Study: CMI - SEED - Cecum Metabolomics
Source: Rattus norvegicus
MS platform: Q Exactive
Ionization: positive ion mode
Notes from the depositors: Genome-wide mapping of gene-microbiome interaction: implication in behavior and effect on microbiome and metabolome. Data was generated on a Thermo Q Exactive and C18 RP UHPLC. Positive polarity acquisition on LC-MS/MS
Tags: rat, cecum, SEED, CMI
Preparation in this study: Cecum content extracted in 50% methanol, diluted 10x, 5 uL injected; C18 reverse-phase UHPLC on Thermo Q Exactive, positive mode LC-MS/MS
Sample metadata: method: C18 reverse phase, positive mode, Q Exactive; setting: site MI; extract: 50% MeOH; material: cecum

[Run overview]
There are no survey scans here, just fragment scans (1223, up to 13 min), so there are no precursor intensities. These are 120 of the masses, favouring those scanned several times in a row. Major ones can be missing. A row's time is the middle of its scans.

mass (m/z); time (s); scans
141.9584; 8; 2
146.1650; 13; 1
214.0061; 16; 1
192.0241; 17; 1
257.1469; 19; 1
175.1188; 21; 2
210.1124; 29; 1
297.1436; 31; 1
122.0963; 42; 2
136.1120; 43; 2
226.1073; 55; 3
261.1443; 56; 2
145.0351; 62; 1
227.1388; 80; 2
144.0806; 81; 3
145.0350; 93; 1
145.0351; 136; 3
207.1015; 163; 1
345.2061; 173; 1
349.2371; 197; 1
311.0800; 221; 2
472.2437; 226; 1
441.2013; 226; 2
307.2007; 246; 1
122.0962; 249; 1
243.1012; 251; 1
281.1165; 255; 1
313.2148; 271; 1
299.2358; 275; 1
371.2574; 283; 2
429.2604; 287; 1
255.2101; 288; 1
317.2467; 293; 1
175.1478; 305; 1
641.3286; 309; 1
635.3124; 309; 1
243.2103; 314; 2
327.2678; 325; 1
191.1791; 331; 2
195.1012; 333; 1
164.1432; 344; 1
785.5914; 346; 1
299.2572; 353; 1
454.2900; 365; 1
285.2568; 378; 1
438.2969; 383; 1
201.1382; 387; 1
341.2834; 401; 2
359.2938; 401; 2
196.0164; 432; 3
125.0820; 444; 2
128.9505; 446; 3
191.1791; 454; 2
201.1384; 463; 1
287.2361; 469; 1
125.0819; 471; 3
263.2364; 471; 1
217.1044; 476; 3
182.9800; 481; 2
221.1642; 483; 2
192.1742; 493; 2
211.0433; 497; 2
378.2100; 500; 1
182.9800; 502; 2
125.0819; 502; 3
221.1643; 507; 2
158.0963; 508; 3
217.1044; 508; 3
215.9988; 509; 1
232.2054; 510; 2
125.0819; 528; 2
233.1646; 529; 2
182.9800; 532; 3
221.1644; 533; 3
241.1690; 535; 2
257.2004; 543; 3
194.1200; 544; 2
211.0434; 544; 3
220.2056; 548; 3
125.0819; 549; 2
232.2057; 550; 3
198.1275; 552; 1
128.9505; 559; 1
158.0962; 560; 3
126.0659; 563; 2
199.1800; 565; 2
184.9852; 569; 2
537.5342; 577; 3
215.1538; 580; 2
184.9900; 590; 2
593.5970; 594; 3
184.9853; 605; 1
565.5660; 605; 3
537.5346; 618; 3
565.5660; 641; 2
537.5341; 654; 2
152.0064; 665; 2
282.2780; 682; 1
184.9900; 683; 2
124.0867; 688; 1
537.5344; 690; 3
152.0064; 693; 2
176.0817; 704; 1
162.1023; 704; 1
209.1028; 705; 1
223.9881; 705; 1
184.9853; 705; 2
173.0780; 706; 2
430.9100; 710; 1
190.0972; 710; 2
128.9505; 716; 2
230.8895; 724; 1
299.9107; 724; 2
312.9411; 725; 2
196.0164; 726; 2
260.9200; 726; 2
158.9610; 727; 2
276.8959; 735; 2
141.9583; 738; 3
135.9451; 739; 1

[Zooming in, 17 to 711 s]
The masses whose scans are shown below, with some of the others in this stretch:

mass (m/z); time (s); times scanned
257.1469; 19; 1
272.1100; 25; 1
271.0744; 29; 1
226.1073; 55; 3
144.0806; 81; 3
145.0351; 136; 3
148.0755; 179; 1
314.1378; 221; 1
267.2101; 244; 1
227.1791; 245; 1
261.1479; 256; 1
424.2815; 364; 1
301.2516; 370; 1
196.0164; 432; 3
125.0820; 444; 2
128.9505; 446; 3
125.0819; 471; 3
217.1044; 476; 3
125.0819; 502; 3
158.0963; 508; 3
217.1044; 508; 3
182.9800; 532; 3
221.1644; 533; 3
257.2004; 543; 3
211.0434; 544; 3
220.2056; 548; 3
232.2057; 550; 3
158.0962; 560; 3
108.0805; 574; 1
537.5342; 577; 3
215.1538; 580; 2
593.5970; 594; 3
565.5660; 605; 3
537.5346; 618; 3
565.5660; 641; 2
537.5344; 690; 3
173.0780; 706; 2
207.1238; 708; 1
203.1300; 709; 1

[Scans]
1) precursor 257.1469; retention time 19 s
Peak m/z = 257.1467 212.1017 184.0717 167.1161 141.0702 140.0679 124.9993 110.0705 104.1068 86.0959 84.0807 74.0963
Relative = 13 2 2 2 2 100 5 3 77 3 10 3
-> Composition C10H22N2NaO4+; not identified further. Confidence 0.93. Class: Carboxylic acids and derivatives.
Annotated peaks:
  84.0807 C5H10N+ (C5H12NNaO4 lost)
  104.1068 C5H14NO+ (C5H8NNaO3 lost)
  140.0679 C5H11NNaO2+ (C5H11NO2 lost)
  257.1467 precursor

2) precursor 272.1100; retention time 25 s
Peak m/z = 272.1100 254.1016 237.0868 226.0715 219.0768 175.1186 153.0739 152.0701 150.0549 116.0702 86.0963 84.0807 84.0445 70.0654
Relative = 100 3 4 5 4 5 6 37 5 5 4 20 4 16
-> Composition C10H19NNaO6+; not identified further. Another ion of the same compound would help confirm this. Confidence 0.90.
Annotated peaks:
  70.0654 C4H8N+
  84.0445 C4H6NO+ (C6H13NaO5 lost)
  84.0807 C5H10N+ (C5H9NaO6 lost)
  86.0963 C5H12N+ (C5H7NaO6 lost)
  116.0702 C5H10NO2+ (C5H9NaO4 lost)
  150.0549 C8H8NO2+
  152.0701 C8H10NO2+
  272.1100 precursor

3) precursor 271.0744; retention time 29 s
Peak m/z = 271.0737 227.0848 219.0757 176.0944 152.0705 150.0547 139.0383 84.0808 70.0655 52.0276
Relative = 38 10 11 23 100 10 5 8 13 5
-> Best ion formula, uncertain: C11H15N2O4S+. Confidence 0.75.
Structure candidates for C11H14N2O4S [M+H]+, most likely first:
  Cc1ncc(CO)c(C2NC(C(=O)O)CS2)c1O: 38%
  something else: 62%
Annotated peaks:
  70.0655 C4H8N+
  84.0808 C5H10N+ (C6H5NO4S lost)
  139.0383 C7H7O3+ (C4H8N2OS lost)
  150.0547 C8H8NO2+ (C3H7NO2S lost)
  152.0705 C8H10NO2+ (C3H5NO2S lost)
  176.0944 C10H12N2O+•
  219.0757 C11H11N2O3+
  227.0848 C10H15N2O2S+ (CO2 lost)
  271.0737 precursor

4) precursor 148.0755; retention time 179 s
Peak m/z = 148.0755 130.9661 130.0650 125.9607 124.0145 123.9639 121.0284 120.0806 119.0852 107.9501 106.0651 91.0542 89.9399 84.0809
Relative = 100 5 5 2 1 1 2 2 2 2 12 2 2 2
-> Composition C9H10NO+; not identified further. Confidence 1.00.
Structure candidates for C9H9NO [M+H]+, most likely first:
  O=C1CCc2ccccc2N1: 38%
  2,3-dihydro-1H-quinolin-4-one, O=C1CCNc2ccccc21: 5%
  something else: 57%
Annotated peaks:
  91.0542 C7H7+ (C2H3NO lost)
  106.0651 C7H8N+ (C2H2O lost)
  120.0806 C8H10N+ (CO lost)
  130.0650 C9H8N+ (H2O lost)
  148.0755 precursor

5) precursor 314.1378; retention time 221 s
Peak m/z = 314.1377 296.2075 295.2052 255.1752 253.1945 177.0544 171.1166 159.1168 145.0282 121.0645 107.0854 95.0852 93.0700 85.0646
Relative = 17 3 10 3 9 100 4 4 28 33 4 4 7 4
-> Composition C18H20NO4+; not identified further. Confidence 1.00.
Annotated peaks:
  85.0646 C5H9O+
  93.0700 C7H9+
  121.0645 C8H9O+ (C10H11NO3 lost)
  145.0282 C9H5O2+ (C9H15NO2 lost)
  159.1168 C12H15+ (C6H5NO4 lost)
  177.0544 C10H9O3+ (C8H11NO lost)
  314.1377 precursor

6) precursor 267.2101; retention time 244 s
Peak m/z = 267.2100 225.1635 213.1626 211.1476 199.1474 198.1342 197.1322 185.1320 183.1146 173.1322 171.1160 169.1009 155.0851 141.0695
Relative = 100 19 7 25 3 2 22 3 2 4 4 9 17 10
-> Composition C20H27+; not identified further. Confidence 1.00.
Structure candidates for C20H28O [M+H-H2O]+, most likely first:
  Dehydroabietal, CC(C)c1ccc2c(c1)CCC1C(C)(C=O)CCCC21C: 16%
  CC(C)c1ccc2c(c1)C=CC1C2(C)CCC(O)C1(C)C: 4%
  something else: 80%
Annotated peaks:
  141.0695 C11H9+ (C9H18 lost)
  155.0851 C12H11+ (C8H16 lost)
  169.1009 C13H13+ (C7H14 lost)
  171.1160 C13H15+ (C7H12 lost)
  173.1322 C13H17+ (C7H10 lost)
  185.1320 C14H17+ (C6H10 lost)
  197.1322 C15H17+ (C5H10 lost)
  199.1474 C15H19+ (C5H8 lost)
  211.1476 C16H19+ (C4H8 lost)
  213.1626 C16H21+ (C4H6 lost)
  225.1635 C17H21+ (C3H6 lost)
  267.2100 precursor

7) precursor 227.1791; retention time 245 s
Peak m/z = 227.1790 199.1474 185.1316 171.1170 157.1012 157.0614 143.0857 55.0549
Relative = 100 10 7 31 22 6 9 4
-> Composition C17H23+; not identified further. Confidence 0.99.
Annotated peaks:
  55.0549 C4H7+ (C13H16 lost)
  143.0857 C11H11+ (C6H12 lost)
  157.1012 C12H13+ (C5H10 lost)
  171.1170 C13H15+ (C4H8 lost)
  185.1316 C14H17+ (C3H6 lost)
  199.1474 C15H19+ (C2H4 lost)
  227.1790 precursor

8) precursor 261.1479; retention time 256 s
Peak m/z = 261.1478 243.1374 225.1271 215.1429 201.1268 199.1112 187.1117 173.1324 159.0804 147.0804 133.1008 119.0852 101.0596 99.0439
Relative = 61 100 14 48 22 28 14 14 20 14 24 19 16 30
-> Level 3: related to the [M+H]+ ion of Terrecyclic Acid, C=C1C(=O)CC2C3CCC(C(=O)O)C12CC3(C)C, with +C (+12.0000 Da). Likely C16H20O3, observed as [M+H]+. The link is tentative.
Annotated peaks:
  119.0852 C9H11+ (C7H10O3 lost)
  133.1008 C10H13+ (C6H8O3 lost)
  147.0804 C10H11O+ (C6H10O2 lost)
  159.0804 C11H11O+ (C5H10O2 lost)
  173.1324 C13H17+ (C3H4O3 lost)
  187.1117 C13H15O+ (C3H6O2 lost)
  201.1268 C14H17O+ (C2H4O2 lost)
  215.1429 C15H19O+ (CH2O2 lost)
  225.1271 C16H17O+ (2 H2O lost)
  243.1374 C16H19O2+ (H2O lost)
  261.1478 precursor

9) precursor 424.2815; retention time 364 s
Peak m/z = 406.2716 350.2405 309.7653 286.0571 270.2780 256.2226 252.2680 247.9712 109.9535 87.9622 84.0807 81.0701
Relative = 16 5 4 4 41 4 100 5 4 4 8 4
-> Likely formula C20H42NO6P ([M+H]+, ion C20H43NO6P+). Confidence 0.88.
Annotated peaks:
  84.0807 C5H10N+
  252.2680 C17H34N+ (C3H9O6P lost)
  270.2780 C17H36NO+ (C3H7O5P lost)
  406.2716 C20H41NO5P+ (H2O lost)

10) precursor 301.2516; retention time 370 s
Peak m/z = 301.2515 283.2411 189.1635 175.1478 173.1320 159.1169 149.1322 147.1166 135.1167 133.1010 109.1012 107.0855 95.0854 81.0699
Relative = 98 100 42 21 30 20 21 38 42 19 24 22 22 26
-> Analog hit: Androsterone | CC12CCC3C(CCC4CC(O)CCC43C)C1CCC2=O | [M+H-H2O]+ | delta +28.0313 | +C2H4. Ion formula C21H33O+. The formula is firmer than the structure.
Annotated peaks:
  81.0699 C6H9+
  95.0854 C7H11+
  107.0855 C8H11+ (C13H22O lost)
  109.1012 C8H13+ (C13H20O lost)
  133.1010 C10H13+ (C11H20O lost)
  135.1167 C10H15+ (C11H18O lost)
  147.1166 C11H15+ (C10H18O lost)
  149.1322 C11H17+ (C10H16O lost)
  159.1169 C12H15+ (C9H18O lost)
  173.1320 C13H17+ (C8H16O lost)
  175.1478 C13H19+ (C8H14O lost)
  189.1635 C14H21+ (C7H12O lost)
  283.2411 C21H31+ (H2O lost)
  301.2515 precursor

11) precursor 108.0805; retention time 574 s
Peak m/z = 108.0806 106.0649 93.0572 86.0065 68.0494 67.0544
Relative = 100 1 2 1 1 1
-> Composition C7H10N+; not identified further. Confidence 1.00.
Annotated peaks:
  67.0544 C5H7+ (C2H3N lost)
  68.0494 C4H6N+ (C3H4 lost)
  93.0572 C6H7N+•
  108.0806 precursor

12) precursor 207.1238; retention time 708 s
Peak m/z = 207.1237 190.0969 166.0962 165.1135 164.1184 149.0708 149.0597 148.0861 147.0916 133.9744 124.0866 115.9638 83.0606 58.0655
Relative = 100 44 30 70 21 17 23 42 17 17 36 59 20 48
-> Composition C10H15N4O+; not identified further. Confidence 1.00.
Annotated peaks:
  58.0655 C3H8N+ (C7H7N3O lost)
  83.0606 C4H7N2+ (C6H8N2O lost)
  124.0866 C6H10N3+ (C4H5NO lost)
  147.0916 C9H11N2+ (CH4N2O lost)
  148.0861 C8H10N3+ (C2H5NO lost)
  149.0708 C8H9N2O+ (C2H6N2 lost)
  164.1184 C9H14N3+ (HNCO lost)
  165.1135 C8H13N4+ (C2H2O lost)
  190.0969 C10H12N3O+ (NH3 lost)
  207.1237 precursor

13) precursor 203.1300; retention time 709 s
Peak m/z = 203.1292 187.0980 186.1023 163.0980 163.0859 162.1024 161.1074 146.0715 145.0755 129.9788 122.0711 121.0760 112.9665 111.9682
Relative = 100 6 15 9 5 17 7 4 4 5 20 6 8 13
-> Composition C11H15N4+; not identified further. Confidence 0.90.
Annotated peaks:
  121.0760 C7H9N2+ (C4H6N2 lost)
  122.0711 C6H8N3+ (C5H7N lost)
  145.0755 C9H9N2+ (C2H6N2 lost)
  146.0715 C8H8N3+ (C3H7N lost)
  161.1074 C10H13N2+ (CH2N2 lost)
  162.1024 C9H12N3+ (C2H3N lost)
  163.0980 C8H11N4+ (C3H4 lost)
  186.1023 C11H12N3+ (NH3 lost)
  187.0980 C10H11N4+ (CH4 lost)
  203.1292 precursor

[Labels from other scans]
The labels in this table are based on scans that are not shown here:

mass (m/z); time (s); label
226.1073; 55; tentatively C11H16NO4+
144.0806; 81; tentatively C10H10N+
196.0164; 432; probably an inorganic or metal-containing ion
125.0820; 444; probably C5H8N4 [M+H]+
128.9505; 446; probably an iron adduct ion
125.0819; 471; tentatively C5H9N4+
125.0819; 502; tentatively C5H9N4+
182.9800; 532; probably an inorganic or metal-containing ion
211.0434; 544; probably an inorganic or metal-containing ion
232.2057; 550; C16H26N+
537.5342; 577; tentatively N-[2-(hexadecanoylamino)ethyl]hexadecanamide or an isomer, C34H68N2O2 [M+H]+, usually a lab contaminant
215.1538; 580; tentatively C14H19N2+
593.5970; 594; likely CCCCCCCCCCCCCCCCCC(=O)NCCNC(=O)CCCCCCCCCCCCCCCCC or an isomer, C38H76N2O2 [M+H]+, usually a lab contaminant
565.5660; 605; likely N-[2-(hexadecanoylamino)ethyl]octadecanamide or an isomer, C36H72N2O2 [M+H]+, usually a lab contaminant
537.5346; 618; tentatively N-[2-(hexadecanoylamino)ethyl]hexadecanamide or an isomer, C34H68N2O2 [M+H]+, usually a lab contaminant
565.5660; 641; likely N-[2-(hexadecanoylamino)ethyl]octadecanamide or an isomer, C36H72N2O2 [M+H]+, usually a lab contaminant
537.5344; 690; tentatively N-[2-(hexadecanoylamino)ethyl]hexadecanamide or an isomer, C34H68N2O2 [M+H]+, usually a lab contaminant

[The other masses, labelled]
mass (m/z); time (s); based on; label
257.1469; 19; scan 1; C10H22N2NaO4+
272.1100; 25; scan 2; probably C10H19NNaO6+
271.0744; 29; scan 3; tentatively C11H15N2O4S+
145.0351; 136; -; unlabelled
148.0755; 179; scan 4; C9H10NO+
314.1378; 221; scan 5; C18H20NO4+
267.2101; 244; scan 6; C20H27+
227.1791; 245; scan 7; C17H23+
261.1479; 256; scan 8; probably C16H20O3 [M+H]+
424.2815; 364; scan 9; probably C20H42NO6P [M+H]+
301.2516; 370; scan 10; C21H33O+
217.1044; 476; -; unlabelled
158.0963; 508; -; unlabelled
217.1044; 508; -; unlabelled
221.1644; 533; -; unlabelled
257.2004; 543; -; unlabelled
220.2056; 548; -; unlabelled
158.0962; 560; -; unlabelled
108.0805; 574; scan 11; C7H10N+
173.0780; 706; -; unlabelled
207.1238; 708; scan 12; C10H15N4O+
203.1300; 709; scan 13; C11H15N4+